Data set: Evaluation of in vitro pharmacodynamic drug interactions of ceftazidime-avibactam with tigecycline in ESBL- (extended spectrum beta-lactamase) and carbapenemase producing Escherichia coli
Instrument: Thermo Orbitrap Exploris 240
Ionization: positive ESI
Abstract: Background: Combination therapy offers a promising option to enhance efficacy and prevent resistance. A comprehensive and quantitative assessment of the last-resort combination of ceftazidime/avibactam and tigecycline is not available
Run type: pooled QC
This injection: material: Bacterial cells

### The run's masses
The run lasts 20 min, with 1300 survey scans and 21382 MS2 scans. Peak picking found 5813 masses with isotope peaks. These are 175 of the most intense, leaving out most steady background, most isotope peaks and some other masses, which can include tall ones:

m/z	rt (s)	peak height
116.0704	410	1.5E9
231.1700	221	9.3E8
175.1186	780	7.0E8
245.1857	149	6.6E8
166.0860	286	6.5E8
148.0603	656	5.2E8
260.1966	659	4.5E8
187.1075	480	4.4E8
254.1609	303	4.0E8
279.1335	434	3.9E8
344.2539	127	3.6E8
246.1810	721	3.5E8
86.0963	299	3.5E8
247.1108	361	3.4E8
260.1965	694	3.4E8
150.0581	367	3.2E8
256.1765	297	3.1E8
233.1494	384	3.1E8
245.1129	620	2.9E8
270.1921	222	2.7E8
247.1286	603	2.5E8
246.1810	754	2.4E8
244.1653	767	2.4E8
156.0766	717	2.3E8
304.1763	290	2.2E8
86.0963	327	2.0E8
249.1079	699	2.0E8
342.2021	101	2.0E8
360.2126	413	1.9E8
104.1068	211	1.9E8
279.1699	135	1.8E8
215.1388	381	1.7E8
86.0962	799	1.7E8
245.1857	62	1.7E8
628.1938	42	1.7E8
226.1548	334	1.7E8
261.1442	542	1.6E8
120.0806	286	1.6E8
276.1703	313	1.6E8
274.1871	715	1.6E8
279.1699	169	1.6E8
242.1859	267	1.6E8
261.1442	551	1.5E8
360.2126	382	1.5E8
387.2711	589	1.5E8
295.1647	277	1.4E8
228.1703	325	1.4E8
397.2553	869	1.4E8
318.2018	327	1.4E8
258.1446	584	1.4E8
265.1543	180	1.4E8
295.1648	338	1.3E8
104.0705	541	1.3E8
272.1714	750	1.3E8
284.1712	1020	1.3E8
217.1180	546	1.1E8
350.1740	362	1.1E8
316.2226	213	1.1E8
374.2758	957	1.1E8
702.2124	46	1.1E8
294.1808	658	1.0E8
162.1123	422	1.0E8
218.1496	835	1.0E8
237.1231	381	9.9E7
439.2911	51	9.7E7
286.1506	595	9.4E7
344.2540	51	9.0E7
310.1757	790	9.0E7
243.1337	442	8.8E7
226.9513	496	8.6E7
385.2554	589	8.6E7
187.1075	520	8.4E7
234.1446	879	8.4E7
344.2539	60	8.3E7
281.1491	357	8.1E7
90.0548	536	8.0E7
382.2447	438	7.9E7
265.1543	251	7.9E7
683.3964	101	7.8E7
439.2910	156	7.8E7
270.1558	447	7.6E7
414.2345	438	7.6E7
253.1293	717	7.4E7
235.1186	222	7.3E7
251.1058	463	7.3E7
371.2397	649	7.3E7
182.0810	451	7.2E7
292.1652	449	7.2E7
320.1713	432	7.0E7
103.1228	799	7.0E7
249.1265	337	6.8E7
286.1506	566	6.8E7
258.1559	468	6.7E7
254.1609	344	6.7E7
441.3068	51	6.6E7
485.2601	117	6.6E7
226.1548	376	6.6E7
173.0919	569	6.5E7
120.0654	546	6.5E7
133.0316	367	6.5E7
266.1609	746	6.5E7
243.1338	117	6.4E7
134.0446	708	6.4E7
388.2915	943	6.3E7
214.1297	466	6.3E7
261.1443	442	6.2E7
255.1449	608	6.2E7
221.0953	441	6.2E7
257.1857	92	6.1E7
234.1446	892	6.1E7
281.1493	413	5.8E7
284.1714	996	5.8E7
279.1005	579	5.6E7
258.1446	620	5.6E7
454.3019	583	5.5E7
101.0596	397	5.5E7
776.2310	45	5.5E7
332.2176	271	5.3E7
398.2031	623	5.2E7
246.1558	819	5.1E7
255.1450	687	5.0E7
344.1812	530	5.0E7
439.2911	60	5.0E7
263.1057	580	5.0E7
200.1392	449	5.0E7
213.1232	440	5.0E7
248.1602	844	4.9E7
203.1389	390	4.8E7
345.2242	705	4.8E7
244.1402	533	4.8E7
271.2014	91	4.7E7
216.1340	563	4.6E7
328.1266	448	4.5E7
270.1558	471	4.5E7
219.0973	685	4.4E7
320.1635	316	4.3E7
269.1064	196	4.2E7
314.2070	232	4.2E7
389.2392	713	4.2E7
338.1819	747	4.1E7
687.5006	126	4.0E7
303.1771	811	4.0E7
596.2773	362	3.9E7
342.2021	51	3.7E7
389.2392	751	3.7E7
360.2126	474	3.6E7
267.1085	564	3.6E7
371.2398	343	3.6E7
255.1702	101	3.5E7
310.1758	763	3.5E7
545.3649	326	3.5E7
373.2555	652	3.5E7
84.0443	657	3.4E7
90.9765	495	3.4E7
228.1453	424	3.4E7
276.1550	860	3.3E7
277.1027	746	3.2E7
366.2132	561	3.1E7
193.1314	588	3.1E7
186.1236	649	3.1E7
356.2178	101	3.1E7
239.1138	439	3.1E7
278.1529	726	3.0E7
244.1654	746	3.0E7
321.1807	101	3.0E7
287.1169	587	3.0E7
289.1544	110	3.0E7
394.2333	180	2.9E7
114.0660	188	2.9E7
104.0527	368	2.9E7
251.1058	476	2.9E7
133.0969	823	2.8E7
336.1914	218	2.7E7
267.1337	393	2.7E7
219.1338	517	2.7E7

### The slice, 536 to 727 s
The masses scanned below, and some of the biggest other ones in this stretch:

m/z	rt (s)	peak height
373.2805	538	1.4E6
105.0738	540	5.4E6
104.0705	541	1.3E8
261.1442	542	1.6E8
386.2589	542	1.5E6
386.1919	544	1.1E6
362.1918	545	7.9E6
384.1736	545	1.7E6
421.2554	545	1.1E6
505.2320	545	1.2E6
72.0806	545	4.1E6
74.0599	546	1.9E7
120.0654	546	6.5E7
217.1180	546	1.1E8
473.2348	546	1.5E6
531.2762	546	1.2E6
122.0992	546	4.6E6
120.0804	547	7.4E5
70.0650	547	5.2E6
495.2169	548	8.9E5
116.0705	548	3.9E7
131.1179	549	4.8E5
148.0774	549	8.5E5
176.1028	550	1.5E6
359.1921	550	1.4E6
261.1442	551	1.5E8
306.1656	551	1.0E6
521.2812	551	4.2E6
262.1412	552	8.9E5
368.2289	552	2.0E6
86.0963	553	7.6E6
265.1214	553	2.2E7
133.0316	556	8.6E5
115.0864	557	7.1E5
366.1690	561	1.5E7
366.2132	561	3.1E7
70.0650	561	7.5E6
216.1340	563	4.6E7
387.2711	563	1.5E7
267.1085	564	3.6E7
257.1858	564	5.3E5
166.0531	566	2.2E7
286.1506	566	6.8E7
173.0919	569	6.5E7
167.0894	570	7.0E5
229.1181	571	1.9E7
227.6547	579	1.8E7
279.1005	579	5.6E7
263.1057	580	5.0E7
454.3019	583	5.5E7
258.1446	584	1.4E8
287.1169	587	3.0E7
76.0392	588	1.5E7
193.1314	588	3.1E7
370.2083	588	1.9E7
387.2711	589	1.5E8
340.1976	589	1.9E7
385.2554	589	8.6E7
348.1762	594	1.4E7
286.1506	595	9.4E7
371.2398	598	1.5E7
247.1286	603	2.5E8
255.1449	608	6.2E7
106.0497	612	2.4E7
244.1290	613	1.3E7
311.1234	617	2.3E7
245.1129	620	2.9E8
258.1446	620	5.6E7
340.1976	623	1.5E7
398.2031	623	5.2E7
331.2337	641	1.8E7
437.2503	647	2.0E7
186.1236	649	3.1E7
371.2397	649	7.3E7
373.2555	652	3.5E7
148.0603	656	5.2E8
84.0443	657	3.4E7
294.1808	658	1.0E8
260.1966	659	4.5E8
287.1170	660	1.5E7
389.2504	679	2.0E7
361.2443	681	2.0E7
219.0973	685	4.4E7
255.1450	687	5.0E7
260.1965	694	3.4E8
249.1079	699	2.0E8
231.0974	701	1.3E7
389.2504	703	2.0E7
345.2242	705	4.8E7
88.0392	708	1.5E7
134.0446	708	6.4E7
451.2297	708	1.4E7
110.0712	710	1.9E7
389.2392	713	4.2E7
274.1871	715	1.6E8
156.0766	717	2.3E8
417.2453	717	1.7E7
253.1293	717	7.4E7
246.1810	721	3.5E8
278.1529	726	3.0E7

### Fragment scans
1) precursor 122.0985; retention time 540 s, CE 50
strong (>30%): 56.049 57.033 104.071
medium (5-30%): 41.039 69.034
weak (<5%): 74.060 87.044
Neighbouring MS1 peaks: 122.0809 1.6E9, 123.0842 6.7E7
Formula: undetermined. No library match. The spectrum may be mixed.

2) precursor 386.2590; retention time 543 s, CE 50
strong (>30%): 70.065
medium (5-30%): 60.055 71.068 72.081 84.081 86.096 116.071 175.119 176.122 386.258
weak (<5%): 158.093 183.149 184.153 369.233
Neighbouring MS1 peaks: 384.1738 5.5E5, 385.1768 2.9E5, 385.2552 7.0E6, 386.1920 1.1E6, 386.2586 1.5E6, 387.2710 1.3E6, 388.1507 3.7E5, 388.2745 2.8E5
C17H33N6O4+; most likely C17H32N6O4 as [M+H]+. No structure assigned. Confidence 0.92. Likely class: Polypeptides. The selected precursor is its M+1 isotope peak.

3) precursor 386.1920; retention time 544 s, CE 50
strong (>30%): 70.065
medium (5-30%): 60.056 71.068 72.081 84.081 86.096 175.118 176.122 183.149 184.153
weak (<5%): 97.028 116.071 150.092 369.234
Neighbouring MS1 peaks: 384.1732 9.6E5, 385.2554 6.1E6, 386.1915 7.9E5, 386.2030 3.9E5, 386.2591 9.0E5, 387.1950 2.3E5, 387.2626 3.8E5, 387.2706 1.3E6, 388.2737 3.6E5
Tentative composition C17H28N3O7+. The call may need more than this one scan. Confidence 0.66. The spectrum may be mixed.
Annotated peaks: 70.065 C4H8N+; 72.081 C4H10N+; 84.081 C5H10N+; 86.096 C5H12N+; 150.092 C9H12NO+; 183.149 C10H19N2O+

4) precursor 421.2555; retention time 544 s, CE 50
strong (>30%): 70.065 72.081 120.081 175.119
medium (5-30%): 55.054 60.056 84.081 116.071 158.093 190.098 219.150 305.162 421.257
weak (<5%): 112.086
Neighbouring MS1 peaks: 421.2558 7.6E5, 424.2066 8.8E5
Tentatively Val-Phe-Arg, CC(C)C(N)C(=O)NC(Cc1ccccc1)C(=O)NC(CCCN=C(N)N)C(=O)O or a related isomer (C20H32N6O4, [M+H]+). Confidence 0.70.
Annotated peaks: 55.054 C4H7+; 70.065 C4H8N+; 72.081 C4H10N+; 84.081 C5H10N+; 112.086 C5H10N3+; 116.071 C5H10NO2+; 120.081 C8H10N+; 158.093 C6H12N3O2+; 175.119 C6H15N4O2+; 190.098 C10H12N3O+; 219.150 C13H19N2O+; 305.162 C17H23NO4+•; 421.257 C20H33N6O4+ precursor

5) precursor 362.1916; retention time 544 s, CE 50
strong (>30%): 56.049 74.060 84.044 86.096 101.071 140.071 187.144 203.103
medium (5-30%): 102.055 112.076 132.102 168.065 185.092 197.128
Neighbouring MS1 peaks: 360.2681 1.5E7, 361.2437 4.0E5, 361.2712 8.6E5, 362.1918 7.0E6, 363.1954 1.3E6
Tentatively Thr-Glu-Ile, CCC(C)C(NC(=O)C(CCC(=O)O)NC(=O)C(N)C(C)O)C(=O)O or a related isomer (C15H27N3O7, [M+H]+). Confidence 0.51.
Ranked candidates for C15H27N3O7 [M+H]+: Thr-Glu-Ile, CCC(C)C(NC(=O)C(CCC(=O)O)NC(=O)C(N)C(C)O)C(=O)O 17%; Thr-Ile-Glu, CCC(C)C(NC(=O)C(N)C(C)O)C(=O)NC(CCC(=O)O)C(=O)O 3%; none of these 80%
Annotated peaks: 56.049 C3H6N+; 74.060 C3H8NO+; 84.044 C4H6NO+; 86.096 C5H12N+; 101.071 C4H9N2O+; 102.055 C4H8NO2+; 112.076 C6H10NO+; 132.102 C6H14NO2+; 140.071 C7H10NO2+; 168.065 C8H10NO3+; 185.092 C8H13N2O3+; 187.144 C9H19N2O2+; 197.128 C10H17N2O2+; 203.103 C8H15N2O4+

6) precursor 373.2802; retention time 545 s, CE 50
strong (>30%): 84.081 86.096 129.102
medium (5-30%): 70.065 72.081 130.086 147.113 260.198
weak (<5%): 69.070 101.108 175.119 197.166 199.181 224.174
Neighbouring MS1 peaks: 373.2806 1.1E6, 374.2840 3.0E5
Tentatively Leu-Lys-Leu, CC(C)CC(N)C(=O)NC(CCCCN)C(=O)NC(CC(C)C)C(=O)O or a related isomer (C18H36N4O4, [M+H]+). Confidence 0.52.
Annotated peaks: 70.065 C4H8N+; 72.081 C4H10N+; 84.081 C5H10N+; 86.096 C5H12N+; 101.108 C5H13N2+; 129.102 C6H13N2O+; 130.086 C6H12NO2+; 147.113 C6H15N2O2+; 197.166 C11H21N2O+; 199.181 C11H23N2O+

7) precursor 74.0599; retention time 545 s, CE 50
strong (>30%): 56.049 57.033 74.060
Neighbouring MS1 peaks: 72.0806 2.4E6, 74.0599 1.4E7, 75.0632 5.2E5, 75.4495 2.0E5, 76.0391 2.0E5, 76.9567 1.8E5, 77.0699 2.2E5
C3H8NO+; most likely C3H7NO as [M+H]+. No structure assigned. Confidence 0.92.
Ranked candidates for C3H7NO [M+H]+: Aminoacetone, CC(=O)CN 23%; none of these 77%
Annotated peaks: 56.049 C3H6N+ (loss of H2O); 57.033 C3H5O+ (loss of NH3); 74.060 C3H8NO+ precursor

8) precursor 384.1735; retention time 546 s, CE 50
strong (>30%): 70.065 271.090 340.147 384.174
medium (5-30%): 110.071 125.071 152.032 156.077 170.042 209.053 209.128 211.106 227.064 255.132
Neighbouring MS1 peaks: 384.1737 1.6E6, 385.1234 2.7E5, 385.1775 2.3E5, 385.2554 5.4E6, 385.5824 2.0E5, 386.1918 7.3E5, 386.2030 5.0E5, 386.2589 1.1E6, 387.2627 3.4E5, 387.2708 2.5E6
Elutes with scan 5, and the two masses fit one molecule, C15H27N3O7, as [M+H]+ there and [M+Na]+ here. Going by this scan only: Tentatively Thr-Ile-Glu, CCC(C)C(NC(=O)C(N)C(C)O)C(=O)NC(CCC(=O)O)C(=O)O or a related isomer (C15H27N3O7, [M+Na]+). Confidence 0.51.
Annotated peaks: 70.065 C4H8N+; 110.071 C5H8N3+; 125.071 C6H9N2O+; 152.032 C5H7NNaO3+; 156.077 C6H10N3O2+; 170.042 C5H9NNaO4+; 209.053 C7H10N2NaO4+; 209.128 C11H17N2O2+; 211.106 C8H16N2NaO3+; 227.064 C7H12N2NaO5+; 255.132 C10H20N2NaO4+; 271.090 C9H16N2NaO6+; 340.147 C13H23N3NaO6+ (loss of C2H4O); 384.174 C15H27N3NaO7+ precursor

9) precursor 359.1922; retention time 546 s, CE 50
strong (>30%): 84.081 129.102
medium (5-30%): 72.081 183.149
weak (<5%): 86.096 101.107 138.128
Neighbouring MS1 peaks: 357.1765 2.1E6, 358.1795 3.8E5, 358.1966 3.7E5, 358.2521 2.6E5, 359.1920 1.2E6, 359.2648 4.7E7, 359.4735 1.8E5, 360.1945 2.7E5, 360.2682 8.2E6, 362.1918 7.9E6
C15H27N4O6+; most likely C15H26N4O6 as [M+H]+. No structure assigned. Confidence 0.71. The spectrum may be mixed.
Annotated peaks: 72.081 C4H10N+; 84.081 C5H10N+; 129.102 C6H13N2O+; 183.149 C10H19N2O+

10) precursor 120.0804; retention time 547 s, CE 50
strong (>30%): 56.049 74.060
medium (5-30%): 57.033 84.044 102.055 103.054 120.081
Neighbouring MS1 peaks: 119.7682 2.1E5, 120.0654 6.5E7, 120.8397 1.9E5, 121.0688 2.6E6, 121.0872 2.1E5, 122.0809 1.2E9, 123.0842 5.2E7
Composition C8H10N+; not identified further. May be an in-source fragment. Some main peaks are unassigned, so the spectrum may be mixed. The spectrum may be mixed.

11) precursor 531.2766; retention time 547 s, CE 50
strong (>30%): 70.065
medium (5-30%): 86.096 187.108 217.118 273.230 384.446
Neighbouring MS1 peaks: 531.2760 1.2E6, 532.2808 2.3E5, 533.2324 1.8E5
Small ions: 86.096 C5H12N+, 70.065 C4H8N+. Formula: undetermined. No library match.

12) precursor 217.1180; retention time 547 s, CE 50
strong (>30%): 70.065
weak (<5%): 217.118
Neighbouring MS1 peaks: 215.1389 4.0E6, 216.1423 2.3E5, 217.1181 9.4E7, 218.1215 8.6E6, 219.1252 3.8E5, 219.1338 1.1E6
C9H17N2O4+; most likely C9H16N2O4 as [M+H]+. No structure assigned. A better scan would help confirm this. Confidence 0.93.
Ranked candidates for C9H16N2O4 [M+H]+: prolylthreonine, CC(O)C(NC(=O)C1CCCN1)C(=O)O 42%; H-thr-pro-oh, CC(O)C(N)C(=O)N1CCCC1C(=O)O 4%; none of these 54%
Annotated peaks: 70.065 C4H8N+; 217.118 C9H17N2O4+ precursor

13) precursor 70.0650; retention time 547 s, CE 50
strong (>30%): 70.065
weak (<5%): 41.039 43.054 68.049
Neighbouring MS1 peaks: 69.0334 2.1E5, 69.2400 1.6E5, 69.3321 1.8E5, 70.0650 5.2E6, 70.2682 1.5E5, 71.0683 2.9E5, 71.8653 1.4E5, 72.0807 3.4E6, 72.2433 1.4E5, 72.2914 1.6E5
Composition C4H8N+; not identified further. May be an in-source fragment. Confidence 0.99.
Annotated peaks: 41.039 C3H5+ (loss of CH3N); 43.054 C3H7+ (loss of HCN); 70.065 C4H8N+ precursor

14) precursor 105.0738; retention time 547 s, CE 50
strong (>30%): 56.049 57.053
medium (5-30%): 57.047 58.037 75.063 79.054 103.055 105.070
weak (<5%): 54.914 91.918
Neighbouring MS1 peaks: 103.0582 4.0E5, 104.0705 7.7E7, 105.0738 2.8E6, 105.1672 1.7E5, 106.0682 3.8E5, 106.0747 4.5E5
Composition C4H10NO2+; not identified further. The selected precursor is its M+1 isotope peak.

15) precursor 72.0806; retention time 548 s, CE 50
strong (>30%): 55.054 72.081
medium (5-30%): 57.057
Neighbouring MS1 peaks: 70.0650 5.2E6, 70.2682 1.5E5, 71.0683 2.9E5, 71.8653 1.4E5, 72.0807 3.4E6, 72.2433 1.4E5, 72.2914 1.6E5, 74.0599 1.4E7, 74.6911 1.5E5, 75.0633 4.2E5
Composition C4H10N+; not identified further. May be an in-source fragment. Confidence 1.00.
Annotated peaks: 55.054 C4H7+ (loss of NH3); 72.081 C4H10N+ precursor

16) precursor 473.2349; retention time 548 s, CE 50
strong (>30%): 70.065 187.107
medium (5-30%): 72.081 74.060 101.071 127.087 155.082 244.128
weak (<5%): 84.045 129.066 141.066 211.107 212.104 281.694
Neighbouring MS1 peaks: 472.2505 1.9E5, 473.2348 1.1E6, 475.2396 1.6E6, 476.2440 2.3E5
C19H33N6O8+; most likely C19H32N6O8 as [M+H]+. No structure assigned. Confidence 0.85. Likely class: Polypeptides.
Annotated peaks: 70.065 C4H8N+; 72.081 C4H10N+; 74.060 C3H8NO+; 101.071 C4H9N2O+; 127.087 C6H11N2O+; 129.066 C5H9N2O2+; 141.066 C6H9N2O2+; 155.082 C7H11N2O2+; 187.107 C8H15N2O3+; 211.107 C10H15N2O3+; 244.128 C10H18N3O4+

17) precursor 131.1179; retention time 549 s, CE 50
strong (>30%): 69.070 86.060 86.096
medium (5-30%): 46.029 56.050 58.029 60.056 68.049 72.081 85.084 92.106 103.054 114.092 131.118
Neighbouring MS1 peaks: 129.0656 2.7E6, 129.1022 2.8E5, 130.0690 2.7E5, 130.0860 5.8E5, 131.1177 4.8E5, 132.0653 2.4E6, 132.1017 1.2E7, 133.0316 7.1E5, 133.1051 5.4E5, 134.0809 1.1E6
[M+H]+ of C6H14N2O; best candidate, uncertain: N-(5-aminopentyl)formamide, NCCCCCNC=O. Confidence 0.52. Likely class: Carboxylic acids and derivatives.
Ranked candidates for C6H14N2O [M+H]+: N-(5-aminopentyl)formamide, NCCCCCNC=O 52%; N-(1-aminopentyl)formamide, CCCCC(N)NC=O 4%; none of these 44%
Annotated peaks: 46.029 CH4NO+ (loss of C5H11N); 56.050 C3H6N+ (loss of C3H9NO); 58.029 C2H4NO+ (loss of C4H11N); 68.049 C4H6N+; 69.070 C5H9+ (loss of CH6N2O); 72.081 C4H10N+ (loss of C2H5NO); 86.060 C4H8NO+ (loss of C2H7N); 86.096 C5H12N+ (loss of CH3NO); 114.092 C6H12NO+ (loss of NH3); 131.118 C6H15N2O+ precursor

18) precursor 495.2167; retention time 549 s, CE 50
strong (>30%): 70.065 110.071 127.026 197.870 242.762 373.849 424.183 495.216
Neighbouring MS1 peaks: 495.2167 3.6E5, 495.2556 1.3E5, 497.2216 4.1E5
Appears at about the same time as scan 16, and together they fit one molecule, C19H32N6O8, as [M+H]+ there and [M+Na]+ here. That would make the ion C19H32N6NaO8+.
Annotated peaks: 70.065 C4H8N+; 110.071 C5H8N3+; 127.026 C6H4N2Na+; 424.183 C18H26N5O7+; 495.216 C19H32N6NaO8+ precursor

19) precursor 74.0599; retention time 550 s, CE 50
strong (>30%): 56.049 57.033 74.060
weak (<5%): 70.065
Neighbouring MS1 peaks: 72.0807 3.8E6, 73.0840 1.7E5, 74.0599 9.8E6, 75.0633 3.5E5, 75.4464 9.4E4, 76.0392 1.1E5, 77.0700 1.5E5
C3H8NO+; most likely C3H7NO as [M+H]+. No structure assigned. Confidence 0.92.
Ranked candidates for C3H7NO [M+H]+: Aminoacetone, CC(=O)CN 23%; none of these 77%
Annotated peaks: 56.049 C3H6N+ (loss of H2O); 57.033 C3H5O+ (loss of NH3); 74.060 C3H8NO+ precursor

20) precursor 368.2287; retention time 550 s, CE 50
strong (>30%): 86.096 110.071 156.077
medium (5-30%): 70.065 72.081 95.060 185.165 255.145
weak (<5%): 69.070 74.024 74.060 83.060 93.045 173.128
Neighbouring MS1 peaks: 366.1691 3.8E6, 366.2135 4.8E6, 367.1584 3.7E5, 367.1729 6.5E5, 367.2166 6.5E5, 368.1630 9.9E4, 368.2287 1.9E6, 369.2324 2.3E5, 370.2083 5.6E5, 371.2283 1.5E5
C17H30N5O4+; most likely C17H29N5O4 as [M+H]+. No structure assigned. Confidence 1.00.
Annotated peaks: 70.065 C4H8N+; 72.081 C4H10N+; 83.060 C4H7N2+; 86.096 C5H12N+; 95.060 C5H7N2+; 110.071 C5H8N3+; 156.077 C6H10N3O2+; 173.128 C8H17N2O2+; 185.165 C10H21N2O+; 255.145 C11H19N4O3+

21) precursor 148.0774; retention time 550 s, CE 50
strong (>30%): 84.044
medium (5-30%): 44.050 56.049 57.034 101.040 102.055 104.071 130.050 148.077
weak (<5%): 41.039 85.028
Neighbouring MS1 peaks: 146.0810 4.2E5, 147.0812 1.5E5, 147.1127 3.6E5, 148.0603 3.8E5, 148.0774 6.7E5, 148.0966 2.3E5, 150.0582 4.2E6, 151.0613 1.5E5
Small ions: 57.034 C3H5O+, 56.049 C3H6N+, 44.050 C2H6N+. Formula: undetermined. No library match.

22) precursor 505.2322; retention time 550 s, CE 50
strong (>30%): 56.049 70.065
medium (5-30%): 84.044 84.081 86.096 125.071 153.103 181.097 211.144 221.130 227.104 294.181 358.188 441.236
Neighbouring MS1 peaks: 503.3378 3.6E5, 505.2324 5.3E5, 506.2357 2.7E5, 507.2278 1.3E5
Tentative composition C21H37N4O8S+. Confidence 0.68.
Annotated peaks: 56.049 C3H6N+; 70.065 C4H8N+; 84.044 C4H6NO+; 84.081 C5H10N+; 86.096 C5H12N+; 125.071 C6H9N2O+; 153.103 C8H13N2O+; 181.097 C9H13N2O2+; 211.144 C11H19N2O2+; 294.181 C15H24N3O3+

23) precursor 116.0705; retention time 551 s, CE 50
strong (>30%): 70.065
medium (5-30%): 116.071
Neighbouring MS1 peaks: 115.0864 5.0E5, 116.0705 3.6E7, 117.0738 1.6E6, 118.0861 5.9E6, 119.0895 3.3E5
C5H10NO2+; most likely C5H9NO2 as [M+H]+. No structure assigned. Confidence 0.80. Likely class: Carboxylic acids and derivatives. A better scan would help confirm this.
Ranked candidates for C5H9NO2 [M+H]+: Proline, O=C(O)C1CCCN1 33%; none of these 67%
Annotated peaks: 70.065 C4H8N+ (loss of CH2O2); 116.071 C5H10NO2+ precursor

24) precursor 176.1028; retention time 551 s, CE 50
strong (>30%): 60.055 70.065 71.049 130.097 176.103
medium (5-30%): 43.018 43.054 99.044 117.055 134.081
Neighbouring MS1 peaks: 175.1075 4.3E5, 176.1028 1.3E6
[M+H]+ of C6H13N3O3; best candidate, uncertain: 5-Guanidino-2-hydroxypentanoic acid, N=C(N)NCCCC(O)C(=O)O. Confidence 0.63.
Ranked candidates for C6H13N3O3 [M+H]+: 5-Guanidino-2-hydroxypentanoic acid, N=C(N)NCCCC(O)C(=O)O 63%; none of these 37%
Annotated peaks: 43.018 C2H3O+; 43.054 C3H7+; 70.065 C4H8N+; 71.049 C4H7O+; 99.044 C5H7O2+ (loss of CH7N3O); 117.055 C5H9O3+ (loss of CH5N3); 130.097 C5H12N3O+ (loss of CH2O2); 134.081 C5H12NO3+ (loss of CH2N2); 176.103 C6H14N3O3+ precursor

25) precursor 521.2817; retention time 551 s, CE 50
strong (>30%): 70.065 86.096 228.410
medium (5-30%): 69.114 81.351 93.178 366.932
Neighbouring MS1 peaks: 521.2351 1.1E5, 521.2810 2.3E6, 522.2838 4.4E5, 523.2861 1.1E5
Tentative composition C22H41N4O10+. This ion alone may not settle the call. Some main peaks are unassigned, so the spectrum may be mixed.

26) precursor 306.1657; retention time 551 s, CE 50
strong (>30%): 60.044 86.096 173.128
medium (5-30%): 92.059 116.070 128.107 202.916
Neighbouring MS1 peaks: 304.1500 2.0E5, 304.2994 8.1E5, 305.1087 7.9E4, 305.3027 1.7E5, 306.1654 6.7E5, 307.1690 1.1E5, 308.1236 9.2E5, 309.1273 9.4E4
C12H24N3O6+; most likely C12H23N3O6 as [M+H]+. No structure assigned. Confidence 0.99.
Ranked candidates for C12H23N3O6 [M+H]+: Ser-Leu-Ser, CC(C)CC(NC(=O)C(N)CO)C(=O)NC(CO)C(=O)O 12%; none of these 88%
Annotated peaks: 60.044 C2H6NO+; 86.096 C5H12N+; 116.070 C5H10NO2+; 128.107 C7H14NO+; 173.128 C8H17N2O2+

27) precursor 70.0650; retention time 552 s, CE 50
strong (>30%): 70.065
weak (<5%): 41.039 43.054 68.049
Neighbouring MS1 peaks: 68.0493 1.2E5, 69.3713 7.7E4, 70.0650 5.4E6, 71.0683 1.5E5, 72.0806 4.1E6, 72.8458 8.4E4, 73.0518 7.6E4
Composition C4H8N+; not identified further. Confidence 0.99.
Annotated peaks: 41.039 C3H5+ (loss of CH3N); 43.054 C3H7+ (loss of HCN); 70.065 C4H8N+ precursor

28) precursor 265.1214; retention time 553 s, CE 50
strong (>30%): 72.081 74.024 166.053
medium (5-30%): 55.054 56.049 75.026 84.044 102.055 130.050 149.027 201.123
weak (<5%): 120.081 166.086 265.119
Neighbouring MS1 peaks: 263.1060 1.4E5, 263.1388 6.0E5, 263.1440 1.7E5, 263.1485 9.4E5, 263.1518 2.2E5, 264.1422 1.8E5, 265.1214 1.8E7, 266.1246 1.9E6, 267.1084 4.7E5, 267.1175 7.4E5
Tentatively CC(C)C(N)C(=O)NC(CC[S+](C)[O-])C(=O)O or a related isomer (C10H20N2O4S, [M+H]+). Confidence 0.65. Likely class: Carboxylic acids and derivatives.
Annotated peaks: 55.054 C4H7+; 56.049 C3H6N+; 72.081 C4H10N+; 74.024 C2H4NO2+; 84.044 C4H6NO+; 102.055 C4H8NO2+; 130.050 C5H8NO3+; 149.027 C5H9O3S+; 166.053 C5H12NO3S+ (loss of C5H9NO); 166.086 C9H12NO2+; 201.123 C9H17N2O3+ (loss of CH4OS); 265.119 C10H21N2O4S+ precursor

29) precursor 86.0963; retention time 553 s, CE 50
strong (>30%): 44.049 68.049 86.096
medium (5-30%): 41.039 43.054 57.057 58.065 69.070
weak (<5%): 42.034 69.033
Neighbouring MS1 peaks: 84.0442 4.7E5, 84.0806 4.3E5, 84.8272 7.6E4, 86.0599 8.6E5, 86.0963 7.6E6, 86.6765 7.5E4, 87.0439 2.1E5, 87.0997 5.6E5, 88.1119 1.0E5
C5H12N+; most likely C5H11N as [M+H]+. No structure assigned. Confidence 0.73.
Ranked candidates for C5H11N [M+H]+: pentan-2-imine, CCCC(C)=N 7%; 2-methylbutan-1-imine, CCC(C)C=N 3%; none of these 90%
Annotated peaks: 41.039 C3H5+ (loss of C2H7N); 43.054 C3H7+ (loss of C2H5N); 44.049 C2H6N+ (loss of C3H6); 58.065 C3H8N+ (loss of C2H4); 69.070 C5H9+ (loss of NH3); 86.096 C5H12N+ precursor

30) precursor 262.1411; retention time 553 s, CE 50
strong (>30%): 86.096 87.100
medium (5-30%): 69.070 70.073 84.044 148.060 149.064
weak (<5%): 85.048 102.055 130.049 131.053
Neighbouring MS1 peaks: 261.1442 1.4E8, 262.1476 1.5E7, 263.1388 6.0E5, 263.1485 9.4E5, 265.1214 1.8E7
Tentative composition C13H21NNaO3+. This ion alone may not settle the call. Confidence 0.81. The spectrum may be mixed.
Annotated peaks: 69.070 C5H9+; 84.044 C4H6NO+; 86.096 C5H12N+

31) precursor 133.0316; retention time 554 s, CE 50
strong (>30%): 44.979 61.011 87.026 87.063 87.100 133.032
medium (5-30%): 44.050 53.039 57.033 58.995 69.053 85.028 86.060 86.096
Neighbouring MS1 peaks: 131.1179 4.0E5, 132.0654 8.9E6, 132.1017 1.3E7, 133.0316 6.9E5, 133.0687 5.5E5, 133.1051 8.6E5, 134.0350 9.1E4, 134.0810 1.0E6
Mass differences fit CH2O2 to 87.026. Small ions: 85.028 C4H5O2+, 57.033 C3H5O+, 53.039 C4H5+. Formula: undetermined. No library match. The spectrum may be mixed.

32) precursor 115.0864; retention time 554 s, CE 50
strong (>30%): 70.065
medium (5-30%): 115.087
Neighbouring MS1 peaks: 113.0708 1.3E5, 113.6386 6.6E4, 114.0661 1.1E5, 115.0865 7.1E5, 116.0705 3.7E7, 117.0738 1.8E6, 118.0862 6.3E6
Composition C5H11N2O+; not identified further. Confidence 0.98. Likely class: Carboxylic acids and derivatives. A better scan would help confirm this.
Annotated peaks: 70.065 C4H8N+ (loss of CH3NO); 115.087 C5H11N2O+ precursor

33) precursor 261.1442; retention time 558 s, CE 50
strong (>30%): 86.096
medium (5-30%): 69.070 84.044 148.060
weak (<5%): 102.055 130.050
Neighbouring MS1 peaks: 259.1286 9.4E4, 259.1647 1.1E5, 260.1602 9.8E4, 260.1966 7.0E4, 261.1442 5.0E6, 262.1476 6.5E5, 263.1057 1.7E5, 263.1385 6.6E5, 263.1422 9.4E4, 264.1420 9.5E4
Formula C11H20N2O5, ion [M+H]+. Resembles Leu-Glu (CC(C)CC(N)C(=O)NC(CCC(=O)O)C(=O)O) but not peak for peak; possibly an isomer. Ambiguous: Isoleucylglutamate (CCC(C)C(N)C(=O)NC(CCC(=O)O)C(=O)O) fits too.
Annotated peaks: 69.070 C5H9+; 84.044 C4H6NO+; 86.096 C5H12N+; 102.055 C4H8NO2+; 130.050 C5H8NO3+; 148.060 C5H10NO4+

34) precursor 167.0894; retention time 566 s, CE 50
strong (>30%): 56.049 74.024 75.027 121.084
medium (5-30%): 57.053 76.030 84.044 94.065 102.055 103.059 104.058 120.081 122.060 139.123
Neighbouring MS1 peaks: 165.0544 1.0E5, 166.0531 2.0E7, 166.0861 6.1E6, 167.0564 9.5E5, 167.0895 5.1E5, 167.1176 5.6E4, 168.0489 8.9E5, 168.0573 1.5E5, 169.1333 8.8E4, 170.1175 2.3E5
Composition C9H12NO2+; not identified further. The selected precursor is its M+1 isotope peak. The spectrum may be mixed.

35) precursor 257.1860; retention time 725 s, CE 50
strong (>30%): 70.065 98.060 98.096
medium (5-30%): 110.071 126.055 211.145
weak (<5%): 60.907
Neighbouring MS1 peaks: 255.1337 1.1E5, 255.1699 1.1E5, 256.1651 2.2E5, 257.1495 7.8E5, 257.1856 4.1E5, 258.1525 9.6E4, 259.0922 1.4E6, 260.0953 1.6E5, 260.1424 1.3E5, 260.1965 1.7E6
Tentative composition C13H25N2O3+. Confidence 0.83. The spectrum may be mixed.
Annotated peaks: 70.065 C4H8N+; 98.060 C5H8NO+; 98.096 C6H12N+; 126.055 C6H8NO2+; 211.145 C11H19N2O2+ (loss of C2H6O)

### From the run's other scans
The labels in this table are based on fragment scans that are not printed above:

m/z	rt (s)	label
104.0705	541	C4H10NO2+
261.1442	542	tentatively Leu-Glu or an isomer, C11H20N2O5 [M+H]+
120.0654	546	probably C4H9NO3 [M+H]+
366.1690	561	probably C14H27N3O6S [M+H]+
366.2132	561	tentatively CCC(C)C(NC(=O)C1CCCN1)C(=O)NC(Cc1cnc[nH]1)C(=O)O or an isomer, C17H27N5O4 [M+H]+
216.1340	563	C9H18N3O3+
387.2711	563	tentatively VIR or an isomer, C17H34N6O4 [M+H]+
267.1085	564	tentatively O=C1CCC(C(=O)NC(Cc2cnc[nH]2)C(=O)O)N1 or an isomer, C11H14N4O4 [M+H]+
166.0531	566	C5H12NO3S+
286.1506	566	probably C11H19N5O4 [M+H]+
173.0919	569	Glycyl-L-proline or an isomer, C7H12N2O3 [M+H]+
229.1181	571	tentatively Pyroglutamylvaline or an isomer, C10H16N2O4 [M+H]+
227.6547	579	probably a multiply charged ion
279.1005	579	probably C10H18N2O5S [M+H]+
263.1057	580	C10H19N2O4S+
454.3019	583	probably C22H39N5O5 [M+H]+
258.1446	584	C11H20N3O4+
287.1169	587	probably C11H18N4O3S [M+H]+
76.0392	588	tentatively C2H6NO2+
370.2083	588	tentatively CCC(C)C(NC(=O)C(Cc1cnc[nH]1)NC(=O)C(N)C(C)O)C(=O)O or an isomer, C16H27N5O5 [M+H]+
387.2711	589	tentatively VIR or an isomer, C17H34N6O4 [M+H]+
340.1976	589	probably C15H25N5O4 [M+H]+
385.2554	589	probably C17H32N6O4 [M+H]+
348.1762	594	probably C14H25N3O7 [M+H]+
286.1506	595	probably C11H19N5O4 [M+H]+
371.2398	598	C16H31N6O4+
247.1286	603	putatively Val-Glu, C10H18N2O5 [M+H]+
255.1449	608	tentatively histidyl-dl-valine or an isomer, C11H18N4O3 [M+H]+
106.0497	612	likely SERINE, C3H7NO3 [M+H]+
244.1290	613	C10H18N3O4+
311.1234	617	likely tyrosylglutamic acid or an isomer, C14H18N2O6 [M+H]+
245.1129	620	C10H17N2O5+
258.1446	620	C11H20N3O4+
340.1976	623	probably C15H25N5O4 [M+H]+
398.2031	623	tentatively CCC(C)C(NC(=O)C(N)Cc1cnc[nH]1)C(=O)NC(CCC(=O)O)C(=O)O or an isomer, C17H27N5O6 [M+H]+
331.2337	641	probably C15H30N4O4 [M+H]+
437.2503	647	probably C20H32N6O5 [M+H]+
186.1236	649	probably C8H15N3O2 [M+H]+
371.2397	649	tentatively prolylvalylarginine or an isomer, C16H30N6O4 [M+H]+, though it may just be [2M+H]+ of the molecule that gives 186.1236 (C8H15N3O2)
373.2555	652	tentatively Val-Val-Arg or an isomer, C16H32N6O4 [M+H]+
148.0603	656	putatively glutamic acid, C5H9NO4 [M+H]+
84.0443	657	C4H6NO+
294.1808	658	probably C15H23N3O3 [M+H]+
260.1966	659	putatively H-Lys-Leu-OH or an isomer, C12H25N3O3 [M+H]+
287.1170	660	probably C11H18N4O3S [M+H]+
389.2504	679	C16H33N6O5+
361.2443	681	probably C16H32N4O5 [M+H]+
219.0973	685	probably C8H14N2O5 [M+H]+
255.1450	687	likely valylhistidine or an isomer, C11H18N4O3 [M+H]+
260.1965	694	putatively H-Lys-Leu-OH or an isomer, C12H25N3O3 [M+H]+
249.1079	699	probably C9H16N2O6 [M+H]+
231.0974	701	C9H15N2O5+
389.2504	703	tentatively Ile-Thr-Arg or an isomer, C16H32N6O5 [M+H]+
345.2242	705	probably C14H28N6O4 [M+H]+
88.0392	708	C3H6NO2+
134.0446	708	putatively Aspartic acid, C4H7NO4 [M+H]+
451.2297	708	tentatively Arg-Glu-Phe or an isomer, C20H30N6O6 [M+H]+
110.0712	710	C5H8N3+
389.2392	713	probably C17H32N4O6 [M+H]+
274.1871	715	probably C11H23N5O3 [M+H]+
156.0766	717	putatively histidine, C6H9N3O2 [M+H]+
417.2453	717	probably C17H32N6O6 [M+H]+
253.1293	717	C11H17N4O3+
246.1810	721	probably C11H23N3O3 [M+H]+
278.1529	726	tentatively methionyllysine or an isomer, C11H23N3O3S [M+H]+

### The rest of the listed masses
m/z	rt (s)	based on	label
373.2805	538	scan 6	tentatively Leu-Lys-Leu or an isomer, C18H36N4O4 [M+H]+
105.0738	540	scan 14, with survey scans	probably an isotope peak of 104.0705
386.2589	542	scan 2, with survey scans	probably an isotope peak of 385.2554
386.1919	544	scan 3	tentatively C17H28N3O7+ (the spectrum may be mixed)
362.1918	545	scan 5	tentatively Thr-Glu-Ile or an isomer, C15H27N3O7 [M+H]+
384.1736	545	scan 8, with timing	tentatively Thr-Ile-Glu or an isomer, C15H27N3O7 [M+Na]+, though it may just be [M+Na]+ of the molecule that gives 362.1918 (tentatively Thr-Glu-Ile or an isomer)
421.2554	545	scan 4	tentatively Val-Phe-Arg or an isomer, C20H32N6O4 [M+H]+
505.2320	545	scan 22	tentatively C21H37N4O8S+
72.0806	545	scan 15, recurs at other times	C4H10N+ (perhaps background, or a peak's tail)
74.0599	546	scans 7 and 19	probably C3H7NO [M+H]+
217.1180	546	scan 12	probably C9H16N2O4 [M+H]+
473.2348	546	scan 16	probably C19H32N6O8 [M+H]+
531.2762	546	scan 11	unassigned
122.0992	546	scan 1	unassigned
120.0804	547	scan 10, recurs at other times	probably C8H10N+ (the spectrum may be mixed) (perhaps background, or a peak's tail)
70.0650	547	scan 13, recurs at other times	C4H8N+ (perhaps background, or a peak's tail)
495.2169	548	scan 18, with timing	probably [M+Na]+ of the molecule that gives 473.2348 (C19H32N6O8)
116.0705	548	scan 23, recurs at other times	probably C5H9NO2 [M+H]+ (perhaps background, or a peak's tail)
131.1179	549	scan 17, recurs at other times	tentatively N-(5-aminopentyl)formamide, C6H14N2O [M+H]+ (perhaps background, or a peak's tail)
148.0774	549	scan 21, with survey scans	probably an isotope peak of 146.0810
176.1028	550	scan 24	tentatively 5-Guanidino-2-hydroxypentanoic acid, C6H13N3O3 [M+H]+
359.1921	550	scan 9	probably C15H26N4O6 [M+H]+ (the spectrum may be mixed)
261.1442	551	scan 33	tentatively Leu-Glu or an isomer, C11H20N2O5 [M+H]+
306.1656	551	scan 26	probably C12H23N3O6 [M+H]+
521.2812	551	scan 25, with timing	probably [2M+H]+ of the molecule that gives 261.1442 (tentatively Leu-Glu or an isomer)
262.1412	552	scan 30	tentatively C13H21NNaO3+ (the spectrum may be mixed)
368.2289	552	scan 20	probably C17H29N5O4 [M+H]+
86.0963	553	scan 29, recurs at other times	probably C5H11N [M+H]+ (perhaps background, or a peak's tail)
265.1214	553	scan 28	tentatively CC(C)C(N)C(=O)NC(CC[S+](C)[O-])C(=O)O or an isomer, C10H20N2O4S [M+H]+
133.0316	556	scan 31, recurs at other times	unassigned (perhaps background, or a peak's tail)
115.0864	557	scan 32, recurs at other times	probably C5H11N2O+ (perhaps background, or a peak's tail)
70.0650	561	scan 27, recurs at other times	C4H8N+ (perhaps background, or a peak's tail)
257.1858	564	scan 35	tentatively C13H25N2O3+ (the spectrum may be mixed)
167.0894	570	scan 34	perhaps an isotope peak of C9H12NO2+
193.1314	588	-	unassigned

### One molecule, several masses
- At 546 s, 2 masses probably come from one molecule, C19H32N6O8: 473.2348 [M+H]+ and 495.2169 [M+Na]+.
- At 551 s, 2 masses probably come from one molecule, tentatively Leu-Glu or an isomer (C11H20N2O5): 261.1442 [M+H]+ and 521.2812 [2M+H]+.